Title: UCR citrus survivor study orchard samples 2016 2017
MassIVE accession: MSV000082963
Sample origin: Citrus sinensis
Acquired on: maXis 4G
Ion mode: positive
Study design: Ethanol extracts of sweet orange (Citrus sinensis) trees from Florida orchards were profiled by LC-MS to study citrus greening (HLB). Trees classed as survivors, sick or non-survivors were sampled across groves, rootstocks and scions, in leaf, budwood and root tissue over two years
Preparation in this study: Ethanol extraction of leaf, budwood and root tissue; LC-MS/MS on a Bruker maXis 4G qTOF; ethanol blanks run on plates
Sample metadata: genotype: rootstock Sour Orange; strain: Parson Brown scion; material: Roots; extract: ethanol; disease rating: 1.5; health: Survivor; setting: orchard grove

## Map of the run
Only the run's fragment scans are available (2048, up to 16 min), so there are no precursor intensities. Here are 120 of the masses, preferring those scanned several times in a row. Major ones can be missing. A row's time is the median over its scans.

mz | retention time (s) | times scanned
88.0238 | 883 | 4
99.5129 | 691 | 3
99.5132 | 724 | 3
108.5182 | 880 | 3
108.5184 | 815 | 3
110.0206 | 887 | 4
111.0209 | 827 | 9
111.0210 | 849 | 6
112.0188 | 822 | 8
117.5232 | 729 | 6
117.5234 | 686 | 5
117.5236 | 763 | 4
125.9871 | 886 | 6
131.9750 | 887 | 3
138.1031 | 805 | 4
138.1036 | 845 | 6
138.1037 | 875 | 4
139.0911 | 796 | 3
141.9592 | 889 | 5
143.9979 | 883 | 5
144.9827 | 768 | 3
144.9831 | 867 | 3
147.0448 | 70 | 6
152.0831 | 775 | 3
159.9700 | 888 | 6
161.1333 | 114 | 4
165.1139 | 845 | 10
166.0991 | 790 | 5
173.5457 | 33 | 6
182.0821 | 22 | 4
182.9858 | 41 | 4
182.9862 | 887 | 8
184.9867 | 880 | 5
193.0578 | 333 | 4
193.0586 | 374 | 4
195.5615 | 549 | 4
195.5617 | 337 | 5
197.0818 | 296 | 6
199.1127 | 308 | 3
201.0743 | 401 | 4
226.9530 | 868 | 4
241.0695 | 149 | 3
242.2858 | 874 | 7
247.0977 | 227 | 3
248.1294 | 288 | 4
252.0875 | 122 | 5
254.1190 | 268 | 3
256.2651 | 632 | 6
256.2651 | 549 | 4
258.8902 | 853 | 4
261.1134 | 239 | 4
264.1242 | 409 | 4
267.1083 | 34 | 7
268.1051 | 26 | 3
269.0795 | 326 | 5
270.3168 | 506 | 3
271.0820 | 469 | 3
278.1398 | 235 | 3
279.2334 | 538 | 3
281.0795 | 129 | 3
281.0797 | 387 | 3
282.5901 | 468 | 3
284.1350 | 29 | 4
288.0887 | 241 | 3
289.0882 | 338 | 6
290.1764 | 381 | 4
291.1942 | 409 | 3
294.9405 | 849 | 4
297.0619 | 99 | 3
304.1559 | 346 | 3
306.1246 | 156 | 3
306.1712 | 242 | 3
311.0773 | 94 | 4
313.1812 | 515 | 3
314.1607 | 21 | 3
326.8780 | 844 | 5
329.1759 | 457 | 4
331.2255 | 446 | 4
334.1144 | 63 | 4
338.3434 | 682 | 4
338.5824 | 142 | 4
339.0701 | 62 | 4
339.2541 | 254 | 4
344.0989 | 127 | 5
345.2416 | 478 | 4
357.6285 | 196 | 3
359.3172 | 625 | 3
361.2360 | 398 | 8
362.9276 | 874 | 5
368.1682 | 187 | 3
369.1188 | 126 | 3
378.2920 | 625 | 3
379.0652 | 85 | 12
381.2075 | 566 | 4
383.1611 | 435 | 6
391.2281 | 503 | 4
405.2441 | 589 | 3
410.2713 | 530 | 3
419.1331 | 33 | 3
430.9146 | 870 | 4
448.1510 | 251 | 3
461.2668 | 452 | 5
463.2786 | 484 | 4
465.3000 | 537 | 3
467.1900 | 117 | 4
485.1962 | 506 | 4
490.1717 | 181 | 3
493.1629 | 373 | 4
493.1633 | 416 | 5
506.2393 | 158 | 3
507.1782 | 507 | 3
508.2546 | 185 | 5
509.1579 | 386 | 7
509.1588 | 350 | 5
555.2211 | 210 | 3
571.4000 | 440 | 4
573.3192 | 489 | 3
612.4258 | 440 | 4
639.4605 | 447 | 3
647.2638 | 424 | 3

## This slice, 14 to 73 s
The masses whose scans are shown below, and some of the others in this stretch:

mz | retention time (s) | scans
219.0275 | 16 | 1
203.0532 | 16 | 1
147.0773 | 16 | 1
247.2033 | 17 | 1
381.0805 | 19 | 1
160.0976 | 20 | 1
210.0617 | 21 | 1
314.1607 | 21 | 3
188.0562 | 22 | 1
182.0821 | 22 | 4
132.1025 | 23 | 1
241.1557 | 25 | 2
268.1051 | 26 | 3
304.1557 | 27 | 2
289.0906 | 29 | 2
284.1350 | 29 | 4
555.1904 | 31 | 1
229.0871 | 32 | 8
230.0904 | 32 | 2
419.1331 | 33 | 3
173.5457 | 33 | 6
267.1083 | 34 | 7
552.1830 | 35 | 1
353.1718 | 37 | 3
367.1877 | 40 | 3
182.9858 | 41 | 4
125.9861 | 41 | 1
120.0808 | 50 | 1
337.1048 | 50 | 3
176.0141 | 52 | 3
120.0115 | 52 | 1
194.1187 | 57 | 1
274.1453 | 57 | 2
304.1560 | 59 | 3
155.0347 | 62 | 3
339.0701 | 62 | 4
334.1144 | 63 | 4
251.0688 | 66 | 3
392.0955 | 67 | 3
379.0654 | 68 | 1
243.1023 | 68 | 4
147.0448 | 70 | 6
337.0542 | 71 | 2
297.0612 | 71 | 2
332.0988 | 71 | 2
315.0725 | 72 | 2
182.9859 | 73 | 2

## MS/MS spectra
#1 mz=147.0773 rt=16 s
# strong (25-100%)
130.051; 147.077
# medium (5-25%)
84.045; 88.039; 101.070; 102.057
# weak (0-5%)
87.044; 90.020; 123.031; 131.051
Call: Composition C5H11N2O3+; not identified further.
Ranked candidates for C5H10N2O3 [M+H]+:
- Glutamine, NC(=O)CCC(N)C(=O)O 0.40
- 2-acetamido-3-aminopropanoic acid, CC(=O)NC(CN)C(=O)O 0.05
- 4-amino-2-(methylamino)-4-oxobutanoic acid, CNC(CC(N)=O)C(=O)O 0.05
- CC(=O)NCC(N)C(=O)O 0.04
- none of these 0.46
Peak formulas, by exact mass:
- 84.045: C4H6NO+ (loss of CH5NO2)
- 87.044: C4H7O2+ (loss of CH4N2O)
- 88.039: C3H6NO2+ (loss of C2H5NO)
- 101.070: C4H9N2O+ (loss of CH2O2)
- 130.051: C5H8NO3+ (loss of NH3)
- 147.077: precursor

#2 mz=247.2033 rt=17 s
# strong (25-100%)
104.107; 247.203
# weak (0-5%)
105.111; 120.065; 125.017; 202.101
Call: Ion formula probably C12H27N2O3+.
Peak formulas, by exact mass:
- 104.107: C5H14NO+
- 247.203: precursor

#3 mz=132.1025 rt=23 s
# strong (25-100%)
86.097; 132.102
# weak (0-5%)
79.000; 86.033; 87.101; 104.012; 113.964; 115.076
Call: Ion C6H14NO2+, likely [M+H]+ of C6H13NO2; structure open.
Ranked candidates for C6H13NO2 [M+H]+:
- Leucine, CC(C)CC(N)C(=O)O 0.28
- Isoleucine, CCC(C)C(N)C(=O)O 0.04
- none of these 0.68
Peak formulas, by exact mass:
- 86.097: C5H12N+ (loss of CH2O2)
- 132.102: precursor

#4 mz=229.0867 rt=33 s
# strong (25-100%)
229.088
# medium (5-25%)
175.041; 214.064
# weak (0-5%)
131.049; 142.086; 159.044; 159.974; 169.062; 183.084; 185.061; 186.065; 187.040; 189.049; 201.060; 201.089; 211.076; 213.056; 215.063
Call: Ion C14H13O3+, likely [M+H]+ of C14H12O3; structure open.
Ranked candidates for C14H12O3 [M+H]+:
- Seselin, CC1(C)C=Cc2c(ccc3ccc(=O)oc23)O1 0.19
- Xanthyletin, CC1(C)C=Cc2cc3ccc(=O)oc3cc2O1 0.11
- none of these 0.70
Peak formulas, by exact mass:
- 131.049: C9H7O+ (loss of C5H6O2)
- 159.044: C10H7O2+ (loss of C4H6O)
- 175.041: C10H7O3+ (loss of C4H6)
- 185.061: C12H9O2+ (loss of C2H4O)
- 187.040: C11H7O3+ (loss of C3H6)
- 211.076: C14H11O2+ (loss of H2O)
- 213.056: C13H9O3+ (loss of CH4)
- 229.088: precursor

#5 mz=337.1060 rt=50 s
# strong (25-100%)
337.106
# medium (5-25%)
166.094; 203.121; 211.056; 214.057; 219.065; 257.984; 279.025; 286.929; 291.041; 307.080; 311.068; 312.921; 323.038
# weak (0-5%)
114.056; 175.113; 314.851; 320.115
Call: Ion formula probably C18H18NaO5+. This scan alone may not settle the call.

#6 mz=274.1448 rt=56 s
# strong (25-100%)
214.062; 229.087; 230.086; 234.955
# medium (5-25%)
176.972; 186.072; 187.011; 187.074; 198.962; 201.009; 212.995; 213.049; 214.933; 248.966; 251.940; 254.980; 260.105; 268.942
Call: Ion formula probably C16H20NO3+. This scan alone may not settle the call. Some main peaks are unassigned, so the spectrum may be mixed.

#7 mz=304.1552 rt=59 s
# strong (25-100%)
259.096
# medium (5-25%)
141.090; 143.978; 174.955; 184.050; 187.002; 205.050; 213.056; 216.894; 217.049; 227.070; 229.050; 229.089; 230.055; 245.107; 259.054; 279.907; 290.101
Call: Ion formula probably C17H22NO4+. This scan alone may not settle the call.
Peak formulas, by exact mass:
- 205.050: C11H9O4+ (loss of C6H13N)
- 217.049: C12H9O4+ (loss of C5H13N)
- 227.070: C14H11O3+
- 229.089: C14H13O3+ (loss of C3H9NO)
- 259.096: C15H15O4+ (loss of C2H7N)

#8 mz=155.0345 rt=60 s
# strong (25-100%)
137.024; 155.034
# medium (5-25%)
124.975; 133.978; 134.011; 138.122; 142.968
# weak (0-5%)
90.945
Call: Ion C7H7O4+, likely [M+H]+ of C7H6O4; structure open. Likely class: Benzene and substituted derivatives. This scan alone may not settle the call.
Ranked candidates for C7H6O4 [M+H]+:
- 2,5-dihydroxybenzoic acid, O=C(O)c1cc(O)ccc1O 0.08
- 2,3-Dihydroxybenzoic acid, O=C(O)c1cccc(O)c1O 0.07
- 2,4-Dihydroxybenzoic acid, O=C(O)c1ccc(O)cc1O 0.06
- 2,6-Dihydroxybenzoic acid, O=C(O)c1c(O)cccc1O 0.03
- none of these 0.76
Peak formulas, by exact mass:
- 137.024: C7H5O3+ (loss of H2O)
- 155.034: precursor

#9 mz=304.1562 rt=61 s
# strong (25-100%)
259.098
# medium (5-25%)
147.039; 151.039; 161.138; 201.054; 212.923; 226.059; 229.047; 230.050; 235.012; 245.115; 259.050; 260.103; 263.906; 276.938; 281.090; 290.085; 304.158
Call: Ion formula probably C17H22NO4+. This scan alone may not settle the call.
Peak formulas, by exact mass:
- 151.039: C8H7O3+
- 259.098: C15H15O4+ (loss of C2H7N)
- 304.158: precursor

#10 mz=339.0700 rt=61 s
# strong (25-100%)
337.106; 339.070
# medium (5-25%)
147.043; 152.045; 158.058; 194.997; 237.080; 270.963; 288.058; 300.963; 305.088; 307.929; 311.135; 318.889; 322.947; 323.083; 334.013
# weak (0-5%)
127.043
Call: Ion formula probably C13H16NaO9+. Another ion of the same compound would help confirm this.

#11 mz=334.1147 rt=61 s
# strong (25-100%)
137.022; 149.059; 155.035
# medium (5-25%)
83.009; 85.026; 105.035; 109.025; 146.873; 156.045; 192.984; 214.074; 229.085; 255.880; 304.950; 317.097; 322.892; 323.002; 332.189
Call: Composition C13H20NO9+; not identified further. This scan alone may not settle the call.
Peak formulas, by exact mass:
- 105.035: C7H5O+
- 149.059: C9H9O2+
- 155.035: C7H7O4+
- 156.045: C10H6NO+
- 214.074: C9H12NO5+

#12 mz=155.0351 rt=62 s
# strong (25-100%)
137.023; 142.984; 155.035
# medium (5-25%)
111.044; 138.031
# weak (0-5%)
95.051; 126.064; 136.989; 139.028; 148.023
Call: Ion C7H7O4+, likely [M+H]+ of C7H6O4; structure open.
Ranked candidates for C7H6O4 [M+H]+:
- 2,6-Dihydroxybenzoic acid, O=C(O)c1c(O)cccc1O 0.22
- 2,5-dihydroxybenzoic acid, O=C(O)c1cc(O)ccc1O 0.08
- 2,3-Dihydroxybenzoic acid, O=C(O)c1cccc(O)c1O 0.07
- 2,4-Dihydroxybenzoic acid, O=C(O)c1ccc(O)cc1O 0.06
- none of these 0.57
Peak formulas, by exact mass:
- 111.044: C6H7O2+ (loss of CO2)
- 137.023: C7H5O3+ (loss of H2O)
- 155.035: precursor

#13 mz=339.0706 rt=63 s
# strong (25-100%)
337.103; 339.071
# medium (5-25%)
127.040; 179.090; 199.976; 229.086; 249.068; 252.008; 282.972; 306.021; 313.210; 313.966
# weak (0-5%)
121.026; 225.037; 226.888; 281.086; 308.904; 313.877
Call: Ion formula probably C15H15O9+. This scan alone may not settle the call.

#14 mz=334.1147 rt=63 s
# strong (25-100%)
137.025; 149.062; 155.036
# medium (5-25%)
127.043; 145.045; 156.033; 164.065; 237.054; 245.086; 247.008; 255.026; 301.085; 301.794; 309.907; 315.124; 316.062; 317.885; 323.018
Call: Ion formula probably C13H20NO9+. This scan alone may not settle the call.
Peak formulas, by exact mass:
- 137.025: C7H5O3+
- 149.062: C9H9O2+
- 155.036: C7H7O4+
- 245.086: C7H17O9+ (loss of C6H3N)
- 247.008: C8H7O9+ (loss of C5H13N)

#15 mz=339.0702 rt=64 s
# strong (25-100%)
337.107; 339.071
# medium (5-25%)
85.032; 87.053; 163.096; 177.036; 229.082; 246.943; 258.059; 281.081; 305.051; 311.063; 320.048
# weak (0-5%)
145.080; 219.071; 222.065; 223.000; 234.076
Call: Ion formula probably C15H15O9+. This scan alone may not settle the call.

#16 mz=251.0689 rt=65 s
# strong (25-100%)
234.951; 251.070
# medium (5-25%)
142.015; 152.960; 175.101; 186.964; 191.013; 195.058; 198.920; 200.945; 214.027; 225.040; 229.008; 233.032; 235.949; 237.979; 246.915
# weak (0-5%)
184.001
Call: Ion formula probably C14H12NaO3+. Another ion of the same compound would help confirm this.

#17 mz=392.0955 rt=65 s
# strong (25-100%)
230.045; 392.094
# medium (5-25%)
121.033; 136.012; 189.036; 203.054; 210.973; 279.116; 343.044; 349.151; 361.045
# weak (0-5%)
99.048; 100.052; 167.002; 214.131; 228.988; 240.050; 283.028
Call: Ion C16H19NNaO9+, likely [M+Na]+ of C16H19NO9; structure open. This scan alone may not settle the call.
Ranked candidates for C16H19NO9 [M+Na]+:
- O=C(O)CC1(OC2OC(CO)C(O)C(O)C2O)C(=O)Nc2ccccc21 0.15
- none of these 0.85
Peak formulas, by exact mass:
- 203.054: C6H12NaO6+
- 392.094: precursor

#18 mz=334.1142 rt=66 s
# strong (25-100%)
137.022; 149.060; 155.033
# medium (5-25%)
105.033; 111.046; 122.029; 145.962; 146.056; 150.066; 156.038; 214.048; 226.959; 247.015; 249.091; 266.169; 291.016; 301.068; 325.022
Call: Composition C13H20NO9+; not identified further. This scan alone may not settle the call.

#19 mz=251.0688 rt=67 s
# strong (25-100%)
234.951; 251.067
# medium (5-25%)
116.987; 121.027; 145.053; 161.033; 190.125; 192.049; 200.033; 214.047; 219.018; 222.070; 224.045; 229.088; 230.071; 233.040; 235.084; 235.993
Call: Ion formula probably C14H12NaO3+. Another ion of the same compound would help confirm this.

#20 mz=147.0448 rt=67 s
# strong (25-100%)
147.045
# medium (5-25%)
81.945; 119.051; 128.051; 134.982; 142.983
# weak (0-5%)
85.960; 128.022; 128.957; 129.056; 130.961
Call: Composition C9H7O2+; not identified further. This scan alone may not settle the call.

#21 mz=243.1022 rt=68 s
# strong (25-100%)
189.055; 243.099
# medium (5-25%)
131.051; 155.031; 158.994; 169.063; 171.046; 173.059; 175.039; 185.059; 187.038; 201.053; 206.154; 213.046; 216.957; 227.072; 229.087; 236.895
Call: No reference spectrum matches. No confident formula. Mass differences fit C5H8 to 175.039.

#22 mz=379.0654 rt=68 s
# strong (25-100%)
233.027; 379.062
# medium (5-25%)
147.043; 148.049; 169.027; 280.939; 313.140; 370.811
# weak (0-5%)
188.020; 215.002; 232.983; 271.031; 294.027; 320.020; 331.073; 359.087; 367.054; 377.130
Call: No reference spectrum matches. No confident formula.

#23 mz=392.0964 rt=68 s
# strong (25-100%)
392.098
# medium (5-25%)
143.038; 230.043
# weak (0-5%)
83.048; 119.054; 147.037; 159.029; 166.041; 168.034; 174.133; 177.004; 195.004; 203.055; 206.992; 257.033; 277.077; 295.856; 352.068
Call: Ion C16H19NNaO9+, likely [M+Na]+ of C16H19NO9; structure open. This scan alone may not settle the call.
Ranked candidates for C16H19NO9 [M+Na]+:
- O=C(O)CC1(OC2OC(CO)C(O)C(O)C2O)C(=O)Nc2ccccc21 0.13
- none of these 0.87
Peak formulas, by exact mass:
- 159.029: C6H7O5+
- 177.004: C5H5O7+
- 230.043: C10H9NNaO4+
- 392.098: precursor

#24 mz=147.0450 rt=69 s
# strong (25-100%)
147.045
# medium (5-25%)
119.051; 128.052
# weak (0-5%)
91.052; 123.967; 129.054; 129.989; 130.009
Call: Composition C9H7O2+; not identified further. This scan alone may not settle the call.

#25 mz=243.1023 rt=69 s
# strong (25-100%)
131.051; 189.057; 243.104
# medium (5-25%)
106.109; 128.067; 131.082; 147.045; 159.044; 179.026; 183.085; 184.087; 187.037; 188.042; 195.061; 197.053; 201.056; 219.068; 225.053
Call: Composition C15H15O3+; not identified further. Likely class: Coumarins and derivatives.
Ranked candidates:
- Auraptenol, C=C(C)C(O)Cc1c(OC)ccc2ccc(=O)oc12 as [M+H-H2O]+ 0.14
- Meranzin, COc1ccc2ccc(=O)oc2c1CC(O)C(C)(C)O as [M+H-2H2O]+ 0.10
- 2-(2-methylprop-1-enyl)-2,3-dihydrofuro[3,2-g]chromen-7-one, CC(C)=CC1Cc2cc3ccc(=O)oc3cc2O1 as [M+H]+ 0.04
- none of these 0.72
Peak formulas, by exact mass:
- 131.051: C9H7O+
- 147.045: C9H7O2+ (loss of C6H8O)
- 159.044: C10H7O2+ (loss of C5H8O)
- 189.057: C11H9O3+ (loss of C4H6)
- 201.056: C12H9O3+ (loss of C3H6)
- 243.104: precursor

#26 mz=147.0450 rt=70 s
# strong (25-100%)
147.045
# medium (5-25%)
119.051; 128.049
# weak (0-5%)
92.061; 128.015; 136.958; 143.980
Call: Composition C9H7O2+; not identified further. This scan alone may not settle the call.

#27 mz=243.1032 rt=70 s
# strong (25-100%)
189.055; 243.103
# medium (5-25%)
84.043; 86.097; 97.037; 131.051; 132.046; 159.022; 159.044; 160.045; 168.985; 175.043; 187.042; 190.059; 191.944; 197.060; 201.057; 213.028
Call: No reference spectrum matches. No confident formula. Mass differences fit C3H6 to 201.057, C4H8 to 187.042, C5H8 to 175.043. By mass alone: 86.097 C5H12N+.

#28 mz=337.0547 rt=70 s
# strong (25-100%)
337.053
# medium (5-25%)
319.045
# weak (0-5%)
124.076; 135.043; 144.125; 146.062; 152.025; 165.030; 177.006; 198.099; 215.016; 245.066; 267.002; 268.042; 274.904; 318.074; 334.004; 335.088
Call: Ion formula probably C13H14NaO9+. Another ion of the same compound would help confirm this.

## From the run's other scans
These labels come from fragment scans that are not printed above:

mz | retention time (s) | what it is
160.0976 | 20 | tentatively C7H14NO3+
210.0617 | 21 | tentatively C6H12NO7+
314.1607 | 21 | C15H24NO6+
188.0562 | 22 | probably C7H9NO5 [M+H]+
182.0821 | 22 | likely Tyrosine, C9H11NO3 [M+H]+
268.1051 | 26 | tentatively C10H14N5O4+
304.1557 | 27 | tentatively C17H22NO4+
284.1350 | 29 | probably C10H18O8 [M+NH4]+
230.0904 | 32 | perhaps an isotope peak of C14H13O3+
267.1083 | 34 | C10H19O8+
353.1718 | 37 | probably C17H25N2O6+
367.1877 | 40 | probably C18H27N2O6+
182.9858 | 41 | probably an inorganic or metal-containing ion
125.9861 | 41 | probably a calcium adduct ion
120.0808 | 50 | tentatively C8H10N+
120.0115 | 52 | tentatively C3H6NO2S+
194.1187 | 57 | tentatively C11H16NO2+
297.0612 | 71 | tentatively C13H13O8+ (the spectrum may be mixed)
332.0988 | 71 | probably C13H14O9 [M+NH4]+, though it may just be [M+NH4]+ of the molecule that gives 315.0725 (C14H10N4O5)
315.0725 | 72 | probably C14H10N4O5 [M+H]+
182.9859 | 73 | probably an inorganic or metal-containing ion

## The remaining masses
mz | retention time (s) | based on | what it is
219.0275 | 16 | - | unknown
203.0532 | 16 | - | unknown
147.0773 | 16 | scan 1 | C5H11N2O3+
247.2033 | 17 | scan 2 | tentatively C12H27N2O3+
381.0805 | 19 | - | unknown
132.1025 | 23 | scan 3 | probably C6H13NO2 [M+H]+
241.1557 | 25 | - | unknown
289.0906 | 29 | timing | probably [M+Na]+ of the molecule that gives 284.1350 (C10H18O8)
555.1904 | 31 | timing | probably [2M+Na]+ of the molecule that gives 284.1350 (C10H18O8)
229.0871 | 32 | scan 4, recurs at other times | probably C14H12O3 [M+H]+ (perhaps background, or a peak's tail)
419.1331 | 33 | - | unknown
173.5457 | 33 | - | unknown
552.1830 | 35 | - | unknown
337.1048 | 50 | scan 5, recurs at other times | tentatively C18H18NaO5+ (perhaps background, or a peak's tail)
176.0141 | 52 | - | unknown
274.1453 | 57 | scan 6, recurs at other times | tentatively C16H20NO3+ (the spectrum may be mixed) (perhaps background, or a peak's tail)
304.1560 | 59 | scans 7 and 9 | tentatively C17H22NO4+
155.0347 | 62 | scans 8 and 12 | probably C7H6O4 [M+H]+
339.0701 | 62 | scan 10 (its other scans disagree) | tentatively C13H16NaO9+
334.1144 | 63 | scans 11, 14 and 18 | probably C13H20NO9+
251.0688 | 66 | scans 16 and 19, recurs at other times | tentatively C14H12NaO3+ (perhaps background, or a peak's tail)
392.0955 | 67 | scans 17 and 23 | probably C16H19NO9 [M+Na]+
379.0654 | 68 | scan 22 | unknown
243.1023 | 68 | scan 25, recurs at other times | C15H15O3+ (perhaps background, or a peak's tail)
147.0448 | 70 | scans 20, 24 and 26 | probably C9H7O2+
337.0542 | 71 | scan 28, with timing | tentatively C13H14NaO9+, though it may just be [M+Na]+ of the molecule that gives 315.0725 (C14H10N4O5)

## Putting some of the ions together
- At 29 s, 3 masses probably come from one molecule, C10H18O8: 284.1350 [M+NH4]+, 289.0906 [M+Na]+ and 555.1904 [2M+Na]+.